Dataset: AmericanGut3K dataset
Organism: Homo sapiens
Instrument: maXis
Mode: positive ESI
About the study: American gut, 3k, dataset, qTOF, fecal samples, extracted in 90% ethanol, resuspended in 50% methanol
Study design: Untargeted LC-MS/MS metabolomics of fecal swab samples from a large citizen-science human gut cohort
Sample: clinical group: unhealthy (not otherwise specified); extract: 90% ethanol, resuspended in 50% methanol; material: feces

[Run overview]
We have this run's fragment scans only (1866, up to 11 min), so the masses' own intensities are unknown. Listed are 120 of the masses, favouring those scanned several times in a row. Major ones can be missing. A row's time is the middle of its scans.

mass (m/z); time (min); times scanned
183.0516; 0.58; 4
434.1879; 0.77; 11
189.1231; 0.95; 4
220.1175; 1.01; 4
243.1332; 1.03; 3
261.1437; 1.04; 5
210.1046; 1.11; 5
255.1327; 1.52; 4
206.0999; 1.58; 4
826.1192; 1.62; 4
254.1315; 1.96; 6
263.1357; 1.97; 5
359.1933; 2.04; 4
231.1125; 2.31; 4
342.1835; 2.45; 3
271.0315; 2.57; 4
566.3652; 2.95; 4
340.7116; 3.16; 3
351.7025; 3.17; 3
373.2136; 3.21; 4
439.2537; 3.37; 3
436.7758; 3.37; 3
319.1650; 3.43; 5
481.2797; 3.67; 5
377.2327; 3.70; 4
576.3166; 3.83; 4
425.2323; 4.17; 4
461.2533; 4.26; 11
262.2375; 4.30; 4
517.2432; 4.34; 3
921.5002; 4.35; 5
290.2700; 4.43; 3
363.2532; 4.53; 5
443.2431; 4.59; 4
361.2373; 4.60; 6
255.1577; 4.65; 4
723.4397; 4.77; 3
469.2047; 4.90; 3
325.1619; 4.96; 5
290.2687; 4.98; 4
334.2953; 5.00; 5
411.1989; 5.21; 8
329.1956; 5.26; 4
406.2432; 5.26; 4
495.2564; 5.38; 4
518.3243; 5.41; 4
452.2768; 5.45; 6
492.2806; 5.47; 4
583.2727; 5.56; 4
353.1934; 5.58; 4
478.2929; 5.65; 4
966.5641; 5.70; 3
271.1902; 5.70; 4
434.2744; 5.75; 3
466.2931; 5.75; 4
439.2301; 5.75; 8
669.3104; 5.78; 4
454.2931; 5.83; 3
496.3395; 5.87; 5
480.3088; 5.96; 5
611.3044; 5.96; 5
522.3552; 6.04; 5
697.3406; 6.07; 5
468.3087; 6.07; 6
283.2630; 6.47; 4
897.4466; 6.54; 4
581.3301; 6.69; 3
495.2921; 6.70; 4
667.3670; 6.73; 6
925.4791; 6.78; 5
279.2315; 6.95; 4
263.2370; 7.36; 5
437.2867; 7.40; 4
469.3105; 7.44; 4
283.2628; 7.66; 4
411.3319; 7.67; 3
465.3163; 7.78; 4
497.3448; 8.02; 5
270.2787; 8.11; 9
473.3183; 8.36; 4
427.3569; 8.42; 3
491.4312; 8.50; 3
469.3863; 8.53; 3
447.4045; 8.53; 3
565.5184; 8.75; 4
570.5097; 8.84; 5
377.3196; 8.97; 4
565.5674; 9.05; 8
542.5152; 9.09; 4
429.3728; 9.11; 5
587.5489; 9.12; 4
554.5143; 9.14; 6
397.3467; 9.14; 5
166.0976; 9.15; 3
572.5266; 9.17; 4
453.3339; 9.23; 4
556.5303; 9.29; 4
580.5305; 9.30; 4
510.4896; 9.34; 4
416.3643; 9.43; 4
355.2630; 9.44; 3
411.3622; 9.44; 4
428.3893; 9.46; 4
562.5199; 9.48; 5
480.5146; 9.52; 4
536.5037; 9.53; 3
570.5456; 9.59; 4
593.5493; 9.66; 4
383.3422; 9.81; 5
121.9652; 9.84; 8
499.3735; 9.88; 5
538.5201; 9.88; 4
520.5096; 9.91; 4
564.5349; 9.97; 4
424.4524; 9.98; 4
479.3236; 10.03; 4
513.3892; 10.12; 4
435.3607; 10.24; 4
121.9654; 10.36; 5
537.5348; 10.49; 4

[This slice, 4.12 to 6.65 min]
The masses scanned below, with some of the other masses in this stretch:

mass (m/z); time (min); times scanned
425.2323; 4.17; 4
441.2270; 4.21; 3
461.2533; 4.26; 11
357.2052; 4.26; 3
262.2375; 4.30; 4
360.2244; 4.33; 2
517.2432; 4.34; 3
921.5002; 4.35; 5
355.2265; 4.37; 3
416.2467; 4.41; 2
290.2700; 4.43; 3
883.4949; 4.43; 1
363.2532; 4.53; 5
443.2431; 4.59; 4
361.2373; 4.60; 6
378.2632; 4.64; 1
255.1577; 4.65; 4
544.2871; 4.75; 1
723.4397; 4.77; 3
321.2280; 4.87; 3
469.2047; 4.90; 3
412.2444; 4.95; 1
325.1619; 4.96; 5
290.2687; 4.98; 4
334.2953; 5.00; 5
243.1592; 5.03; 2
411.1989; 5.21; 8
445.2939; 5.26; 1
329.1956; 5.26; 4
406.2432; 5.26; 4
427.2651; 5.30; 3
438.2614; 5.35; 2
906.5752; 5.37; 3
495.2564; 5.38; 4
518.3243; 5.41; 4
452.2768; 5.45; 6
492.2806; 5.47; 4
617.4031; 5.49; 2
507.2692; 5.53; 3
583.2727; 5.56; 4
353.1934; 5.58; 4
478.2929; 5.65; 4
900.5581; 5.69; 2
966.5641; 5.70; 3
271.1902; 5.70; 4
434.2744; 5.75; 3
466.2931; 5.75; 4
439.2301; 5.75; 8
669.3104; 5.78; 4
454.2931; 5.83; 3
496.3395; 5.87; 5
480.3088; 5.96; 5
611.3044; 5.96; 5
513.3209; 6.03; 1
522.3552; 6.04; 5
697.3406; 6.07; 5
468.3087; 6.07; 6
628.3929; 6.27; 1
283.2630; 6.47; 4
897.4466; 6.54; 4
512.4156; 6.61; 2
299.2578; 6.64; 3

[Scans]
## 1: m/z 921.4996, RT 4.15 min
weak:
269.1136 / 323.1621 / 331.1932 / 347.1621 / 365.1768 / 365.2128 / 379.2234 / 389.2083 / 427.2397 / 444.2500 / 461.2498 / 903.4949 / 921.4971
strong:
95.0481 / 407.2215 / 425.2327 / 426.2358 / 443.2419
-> Tentative composition C52H73O14+. This scan alone may not settle the call. (p = 0.76).
Assigned peaks:
95.0481 C6H7O+
323.1621 C21H23O3+
347.1621 C23H23O3+
389.2083 C26H29O3+
407.2215 C26H31O4+
425.2327 C26H33O5+
443.2419 C26H35O6+
444.2500 C26H36O6+•
921.4971 precursor

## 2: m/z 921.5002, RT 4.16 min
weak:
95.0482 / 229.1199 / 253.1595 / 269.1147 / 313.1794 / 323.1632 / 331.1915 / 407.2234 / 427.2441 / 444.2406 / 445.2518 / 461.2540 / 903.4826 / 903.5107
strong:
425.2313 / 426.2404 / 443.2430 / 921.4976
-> Tentative composition C52H73O14+. This scan alone may not settle the call. (p = 0.76).
Assigned peaks:
95.0482 C6H7O+
313.1794 C20H25O3+
323.1632 C21H23O3+
425.2313 C26H33O5+
426.2404 C26H34O5+•
443.2430 C26H35O6+
445.2518 C33H33O+
461.2540 C26H37O7+
903.4826 C52H71O13+ (H2O lost)
921.4976 precursor

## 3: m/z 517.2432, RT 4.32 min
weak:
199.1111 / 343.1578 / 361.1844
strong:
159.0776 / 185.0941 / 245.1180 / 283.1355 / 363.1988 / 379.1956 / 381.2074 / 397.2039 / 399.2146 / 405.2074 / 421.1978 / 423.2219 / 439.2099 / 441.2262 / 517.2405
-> The ion is C28H37O9+. This scan alone may not settle the call.

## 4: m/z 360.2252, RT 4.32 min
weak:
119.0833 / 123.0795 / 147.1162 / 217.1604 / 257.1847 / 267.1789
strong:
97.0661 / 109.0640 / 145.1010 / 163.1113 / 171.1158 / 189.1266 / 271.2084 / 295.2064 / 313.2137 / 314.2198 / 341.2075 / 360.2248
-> By mass alone: 171.1158 C13H15+, 147.1162 C11H15+, 145.1010 C11H13+. Formula: undetermined. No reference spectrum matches.

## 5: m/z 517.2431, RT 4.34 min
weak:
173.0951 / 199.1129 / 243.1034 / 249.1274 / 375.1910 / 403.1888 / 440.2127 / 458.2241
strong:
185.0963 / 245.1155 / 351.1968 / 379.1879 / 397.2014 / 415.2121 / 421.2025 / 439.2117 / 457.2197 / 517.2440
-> Likely formula C28H36O9 ([M+H]+, ion C28H37O9+). (p = 0.92).
Assigned peaks:
173.0951 C12H13O+
185.0963 C13H13O+
245.1155 C15H17O3+
249.1274 C18H17O+
379.1879 C24H27O4+ (C4H10O5 lost)
397.2014 C24H29O5+ (C4H8O4 lost)
403.1888 C26H27O4+
415.2121 C24H31O6+ (C4H6O3 lost)
439.2117 C26H31O6+ (C2H6O3 lost)
457.2197 C26H33O7+ (C2H4O2 lost)
517.2440 precursor

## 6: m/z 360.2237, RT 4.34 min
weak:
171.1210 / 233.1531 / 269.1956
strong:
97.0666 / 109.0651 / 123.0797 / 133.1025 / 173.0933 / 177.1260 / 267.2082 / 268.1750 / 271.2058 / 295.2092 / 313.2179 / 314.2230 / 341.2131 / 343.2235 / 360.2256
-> By mass alone: 109.0651 C7H9O+. Formula: undetermined. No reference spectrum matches.

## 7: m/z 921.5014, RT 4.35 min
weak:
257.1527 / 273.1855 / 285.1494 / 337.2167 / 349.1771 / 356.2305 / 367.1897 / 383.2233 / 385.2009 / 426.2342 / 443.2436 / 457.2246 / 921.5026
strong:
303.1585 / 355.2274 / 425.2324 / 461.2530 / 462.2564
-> Tentative composition C52H73O14+. (p = 0.77).
Assigned peaks:
257.1527 C17H21O2+
273.1855 C18H25O2+
303.1585 C18H23O4+
337.2167 C23H29O2+
355.2274 C23H31O3+
367.1897 C23H27O4+
385.2009 C23H29O5+
425.2324 C26H33O5+
443.2436 C26H35O6+
457.2246 C19H37O12+
461.2530 C26H37O7+
921.5026 precursor

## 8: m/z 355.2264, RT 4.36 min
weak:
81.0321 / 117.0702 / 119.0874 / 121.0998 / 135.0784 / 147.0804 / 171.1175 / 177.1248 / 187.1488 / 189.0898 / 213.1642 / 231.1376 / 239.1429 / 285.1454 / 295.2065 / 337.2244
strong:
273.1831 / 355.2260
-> Tentative composition C23H31O3+.

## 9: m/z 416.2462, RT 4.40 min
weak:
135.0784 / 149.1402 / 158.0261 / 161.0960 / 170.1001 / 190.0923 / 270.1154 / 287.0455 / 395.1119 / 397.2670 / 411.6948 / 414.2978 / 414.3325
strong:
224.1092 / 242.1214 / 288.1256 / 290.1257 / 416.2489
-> Ranked ion formulas (unconfirmed): C21H38NO5S+, score 0.53. If right, neutral C21H37NO5S, [M+H]+. If C21H38NO5S+: assigned ions: 288.1256 C13H22NO4S+, 270.1154 C13H20NO3S+, 242.1214 C12H20NO2S+, 224.1092 C12H18NOS+, 170.1001 C9H16NS+, 161.0960 C11H13O+, 158.0261 C6H8NO2S+. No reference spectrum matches.

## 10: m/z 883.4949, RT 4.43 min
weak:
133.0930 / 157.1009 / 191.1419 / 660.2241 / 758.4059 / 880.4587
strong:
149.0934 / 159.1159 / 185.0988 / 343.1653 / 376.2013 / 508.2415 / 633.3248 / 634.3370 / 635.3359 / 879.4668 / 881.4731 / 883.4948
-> By mass alone: 159.1159 C12H15+, 157.1009 C12H13+. Formula: undetermined. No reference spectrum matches.

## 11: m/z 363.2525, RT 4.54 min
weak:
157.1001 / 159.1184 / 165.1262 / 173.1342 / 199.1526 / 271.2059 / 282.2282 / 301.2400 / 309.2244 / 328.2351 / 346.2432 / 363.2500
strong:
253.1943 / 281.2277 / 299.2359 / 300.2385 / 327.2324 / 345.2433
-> Likely formula C22H34O4 ([M+H]+, ion C22H35O4+). (p = 0.91).
Assigned peaks:
157.1001 C12H13+
165.1262 C11H17O+ (C11H18O3 lost)
253.1943 C19H25+
271.2059 C19H27O+ (C3H8O3 lost)
299.2359 C21H31O+ (CH2O2 + H2O lost)
327.2324 C22H31O2+ (2 H2O lost)
345.2433 C22H33O3+ (H2O lost)
363.2500 precursor

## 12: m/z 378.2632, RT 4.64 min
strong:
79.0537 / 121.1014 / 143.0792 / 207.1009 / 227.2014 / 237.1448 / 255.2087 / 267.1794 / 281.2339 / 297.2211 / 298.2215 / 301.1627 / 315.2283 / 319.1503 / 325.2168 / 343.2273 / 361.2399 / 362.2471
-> The ion is C22H36NO4+. Much of the strong signal is not assigned to this ion.

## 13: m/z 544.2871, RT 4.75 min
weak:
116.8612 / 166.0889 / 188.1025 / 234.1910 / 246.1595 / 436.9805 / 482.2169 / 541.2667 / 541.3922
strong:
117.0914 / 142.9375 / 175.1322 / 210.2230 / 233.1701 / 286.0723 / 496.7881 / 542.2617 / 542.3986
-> By mass alone: 117.0914 C6H13O2+. Formula: undetermined. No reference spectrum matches.

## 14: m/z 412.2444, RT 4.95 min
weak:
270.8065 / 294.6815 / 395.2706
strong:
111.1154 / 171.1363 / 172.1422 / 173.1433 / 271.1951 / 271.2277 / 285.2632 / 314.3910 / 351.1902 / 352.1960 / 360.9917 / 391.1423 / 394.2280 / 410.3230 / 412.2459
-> lysophosphatidylethanolamine; LPE 13:0; C18H38NO7P; [M+H]+. Branching and the place of the chain on the backbone are not determined.

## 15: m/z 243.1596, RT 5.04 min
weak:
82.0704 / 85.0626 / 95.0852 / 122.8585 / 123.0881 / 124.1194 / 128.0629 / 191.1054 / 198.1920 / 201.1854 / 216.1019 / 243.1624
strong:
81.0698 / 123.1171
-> Likely formula C13H22O4 ([M+H]+, ion C13H23O4+). (p = 0.92).
Assigned peaks:
81.0698 C6H9+ (C7H14O4 lost)
95.0852 C7H11+ (C6H12O4 lost)
123.1171 C9H15+ (C4H8O4 lost)

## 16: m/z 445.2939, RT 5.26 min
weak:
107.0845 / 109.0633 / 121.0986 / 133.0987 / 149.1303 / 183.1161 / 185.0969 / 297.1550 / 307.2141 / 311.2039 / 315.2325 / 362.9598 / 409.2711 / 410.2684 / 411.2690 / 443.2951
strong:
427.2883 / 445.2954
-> Tentative composition C27H41O5+.

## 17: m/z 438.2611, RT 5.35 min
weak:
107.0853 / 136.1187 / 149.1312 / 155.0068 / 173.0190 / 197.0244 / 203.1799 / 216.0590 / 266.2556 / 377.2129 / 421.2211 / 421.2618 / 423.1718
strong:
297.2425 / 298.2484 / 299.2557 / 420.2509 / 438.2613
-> LPE 15:1, C20H40NO7P, [M+H]+; lysophosphatidylethanolamine by its class-specific fragments.
Assigned peaks:
107.0853 C8H11+
149.1312 C11H17+
203.1799 C15H23+
297.2425 C18H33O3+ (C2H8NO4P lost)
420.2509 C20H39NO6P+ (H2O lost)
438.2613 precursor

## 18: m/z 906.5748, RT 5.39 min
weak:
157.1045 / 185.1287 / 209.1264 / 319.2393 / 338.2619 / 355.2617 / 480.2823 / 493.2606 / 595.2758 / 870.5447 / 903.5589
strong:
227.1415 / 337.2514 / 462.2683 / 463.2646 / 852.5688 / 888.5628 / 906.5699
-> Likely formula C50H83NO11S ([M+H]+, ion C50H84NO11S+). (p = 0.75). Likely class: Steroids and steroid derivatives.
Assigned peaks:
157.1045 C9H17S+
227.1415 C16H19O+
337.2514 C24H33O+
355.2617 C24H35O2+
463.2646 C30H39O2S+
888.5628 C50H82NO10S+ (H2O lost)
906.5699 precursor
Candidates for C50H83NO11S [M+H]+, with the chance of each:
CC(CCC(=O)OC1CCC2(C)C(C1)CC(O)C1C2CC(O)C2(C)C(C(C)CCC(=O)NCCS(=O)(=O)O)CCC12)C1CCC2C3C(O)CC4CC(O)CCC4(C)C3CC(O)C12C 38%
CC(CCC(=O)NCCS(=O)(=O)OC1CCC2(C)C(C1)CC(O)C1C2CC(O)C2(C)C(C(C)CCC(=O)O)CCC12)C1CCC2C3C(O)CC4CC(O)CCC4(C)C3CC(O)C12C 25%
none of these 37%

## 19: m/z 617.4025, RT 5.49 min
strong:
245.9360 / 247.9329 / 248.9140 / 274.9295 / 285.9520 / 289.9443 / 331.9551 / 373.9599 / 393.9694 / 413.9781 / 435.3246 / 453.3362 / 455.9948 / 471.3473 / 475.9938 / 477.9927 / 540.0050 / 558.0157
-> Tentative composition C36H57O8+. Much of the strong signal is not assigned to this ion.

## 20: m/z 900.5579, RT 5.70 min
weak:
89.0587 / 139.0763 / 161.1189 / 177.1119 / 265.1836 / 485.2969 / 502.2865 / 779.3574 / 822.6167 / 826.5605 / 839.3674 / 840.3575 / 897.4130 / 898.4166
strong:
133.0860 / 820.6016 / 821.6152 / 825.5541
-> Precursor loses SO3 to 820.6016. By mass alone: 133.0860 C6H13O3+, 89.0587 C4H9O2+. Often a marker: 133.0860 (polyethylene glycol unit); isomers are possible. Formula: undetermined. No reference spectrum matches.

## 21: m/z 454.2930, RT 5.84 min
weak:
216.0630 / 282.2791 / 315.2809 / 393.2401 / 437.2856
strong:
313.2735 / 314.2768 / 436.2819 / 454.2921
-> Level 3: LPE 16:0 | C21H44NO7P | [M+H]+.
Assigned peaks:
216.0630 C5H15NO6P+
282.2791 C18H36NO+ (C3H9O6P lost)
313.2735 C19H37O3+ (C2H8NO4P lost)
393.2401 C19H38O6P+ (C2H7NO lost)
436.2819 C21H43NO6P+ (H2O lost)
454.2921 precursor

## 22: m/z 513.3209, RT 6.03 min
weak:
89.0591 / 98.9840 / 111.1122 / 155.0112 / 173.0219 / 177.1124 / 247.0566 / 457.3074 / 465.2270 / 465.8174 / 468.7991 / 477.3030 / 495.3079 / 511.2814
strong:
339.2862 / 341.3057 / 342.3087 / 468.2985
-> Precursor loses CH3NO to 468.2985. By mass alone: 89.0591 C4H9O2+. Formula: undetermined. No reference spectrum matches.

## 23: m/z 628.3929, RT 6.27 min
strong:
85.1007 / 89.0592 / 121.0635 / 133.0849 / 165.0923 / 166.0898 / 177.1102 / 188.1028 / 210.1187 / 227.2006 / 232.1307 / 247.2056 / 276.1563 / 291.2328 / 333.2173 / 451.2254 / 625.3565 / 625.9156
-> By mass alone: 89.0592 C4H9O2+, 85.1007 C6H13+. Often a marker: 89.0592 (polyethylene glycol unit); isomers are possible. Formula: undetermined. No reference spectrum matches.

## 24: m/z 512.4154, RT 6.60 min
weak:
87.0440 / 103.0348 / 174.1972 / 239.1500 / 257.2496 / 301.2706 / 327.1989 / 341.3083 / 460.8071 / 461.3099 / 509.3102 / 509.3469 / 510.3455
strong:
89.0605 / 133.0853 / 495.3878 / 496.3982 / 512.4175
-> Tentative composition C26H58NO8+. (p = 0.59).
Assigned peaks:
87.0440 C4H7O2+
89.0605 C4H9O2+
133.0853 C6H13O3+
327.1989 C14H31O8+ (C12H27N lost)
495.3878 C26H55O8+ (NH3 lost)
512.4175 precursor
Candidates for C26H54O8 [M+NH4]+, with the chance of each:
Dodecylheptaglycol, CCCCCCCCCCCCOCCOCCOCCOCCOCCOCCOCCO 38%
none of these 62%

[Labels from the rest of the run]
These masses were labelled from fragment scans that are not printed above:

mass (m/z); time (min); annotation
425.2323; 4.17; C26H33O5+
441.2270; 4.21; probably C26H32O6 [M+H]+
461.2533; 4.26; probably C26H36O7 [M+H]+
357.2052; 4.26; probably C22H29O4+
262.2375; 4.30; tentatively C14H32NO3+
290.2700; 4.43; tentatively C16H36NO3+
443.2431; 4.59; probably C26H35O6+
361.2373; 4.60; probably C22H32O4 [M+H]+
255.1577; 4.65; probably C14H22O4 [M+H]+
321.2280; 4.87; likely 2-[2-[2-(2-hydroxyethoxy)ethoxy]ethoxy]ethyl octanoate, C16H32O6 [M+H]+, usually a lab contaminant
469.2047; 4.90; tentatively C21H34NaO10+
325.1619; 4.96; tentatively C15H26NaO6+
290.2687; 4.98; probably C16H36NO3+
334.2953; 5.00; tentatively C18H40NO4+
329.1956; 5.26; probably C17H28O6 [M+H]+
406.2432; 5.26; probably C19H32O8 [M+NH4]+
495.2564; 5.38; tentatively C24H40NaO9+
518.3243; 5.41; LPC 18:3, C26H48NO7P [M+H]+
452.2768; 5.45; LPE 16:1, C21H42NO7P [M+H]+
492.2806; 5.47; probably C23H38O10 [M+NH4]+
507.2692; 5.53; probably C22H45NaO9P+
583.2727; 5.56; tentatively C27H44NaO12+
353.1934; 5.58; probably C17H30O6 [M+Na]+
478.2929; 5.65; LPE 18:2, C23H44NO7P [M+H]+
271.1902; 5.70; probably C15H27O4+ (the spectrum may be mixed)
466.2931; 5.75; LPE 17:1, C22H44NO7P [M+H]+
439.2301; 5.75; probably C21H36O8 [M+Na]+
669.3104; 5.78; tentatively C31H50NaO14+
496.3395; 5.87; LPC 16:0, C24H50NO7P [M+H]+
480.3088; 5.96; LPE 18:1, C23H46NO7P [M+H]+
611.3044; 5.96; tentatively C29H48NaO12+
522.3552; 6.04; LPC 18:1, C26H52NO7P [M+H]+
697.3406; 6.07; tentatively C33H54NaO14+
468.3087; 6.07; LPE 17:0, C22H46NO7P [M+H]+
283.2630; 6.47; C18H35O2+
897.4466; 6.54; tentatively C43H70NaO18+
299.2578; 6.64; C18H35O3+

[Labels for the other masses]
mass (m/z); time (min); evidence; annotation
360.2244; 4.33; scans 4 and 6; not assigned
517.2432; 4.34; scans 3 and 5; probably C28H36O9 [M+H]+
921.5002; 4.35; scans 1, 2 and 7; tentatively C52H73O14+
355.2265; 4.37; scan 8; tentatively C23H31O3+
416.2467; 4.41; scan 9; not assigned
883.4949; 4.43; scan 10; not assigned
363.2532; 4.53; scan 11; probably C22H34O4 [M+H]+
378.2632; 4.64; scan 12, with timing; probably [M+NH4]+ of the molecule that gives 361.2373 (C22H32O4)
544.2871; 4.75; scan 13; not assigned
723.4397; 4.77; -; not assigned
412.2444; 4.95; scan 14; LPE 13:0, C18H38NO7P [M+H]+
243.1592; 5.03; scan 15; probably C13H22O4 [M+H]+
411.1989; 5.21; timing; probably [M+Na]+ of the molecule that gives 406.2432 (C19H32O8)
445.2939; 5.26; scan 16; tentatively C27H41O5+
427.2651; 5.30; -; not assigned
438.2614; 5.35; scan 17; LPE 15:1, C20H40NO7P [M+H]+
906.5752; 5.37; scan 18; probably C50H83NO11S [M+H]+
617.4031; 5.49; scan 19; tentatively C36H57O8+ (the spectrum may be mixed)
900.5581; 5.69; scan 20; not assigned
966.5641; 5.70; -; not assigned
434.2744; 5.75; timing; probably [M+NH4]+ of the molecule that gives 439.2301 (C21H36O8)
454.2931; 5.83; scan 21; LPE 16:0, C21H44NO7P [M+H]+
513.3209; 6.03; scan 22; not assigned
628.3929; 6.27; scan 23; not assigned
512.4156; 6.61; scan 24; tentatively C26H58NO8+, in a PEG-type series, so probably a contaminant

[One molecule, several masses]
- At 4.60 min, 2 masses probably come from one molecule, C22H32O4: 361.2373 [M+H]+ and 378.2632 [M+NH4]+.
- At 5.26 min, 2 masses probably come from one molecule, C19H32O8: 406.2432 [M+NH4]+ and 411.1989 [M+Na]+.
- At 5.75 min, 2 masses probably come from one molecule, C21H36O8: 439.2301 [M+Na]+ and 434.2744 [M+NH4]+.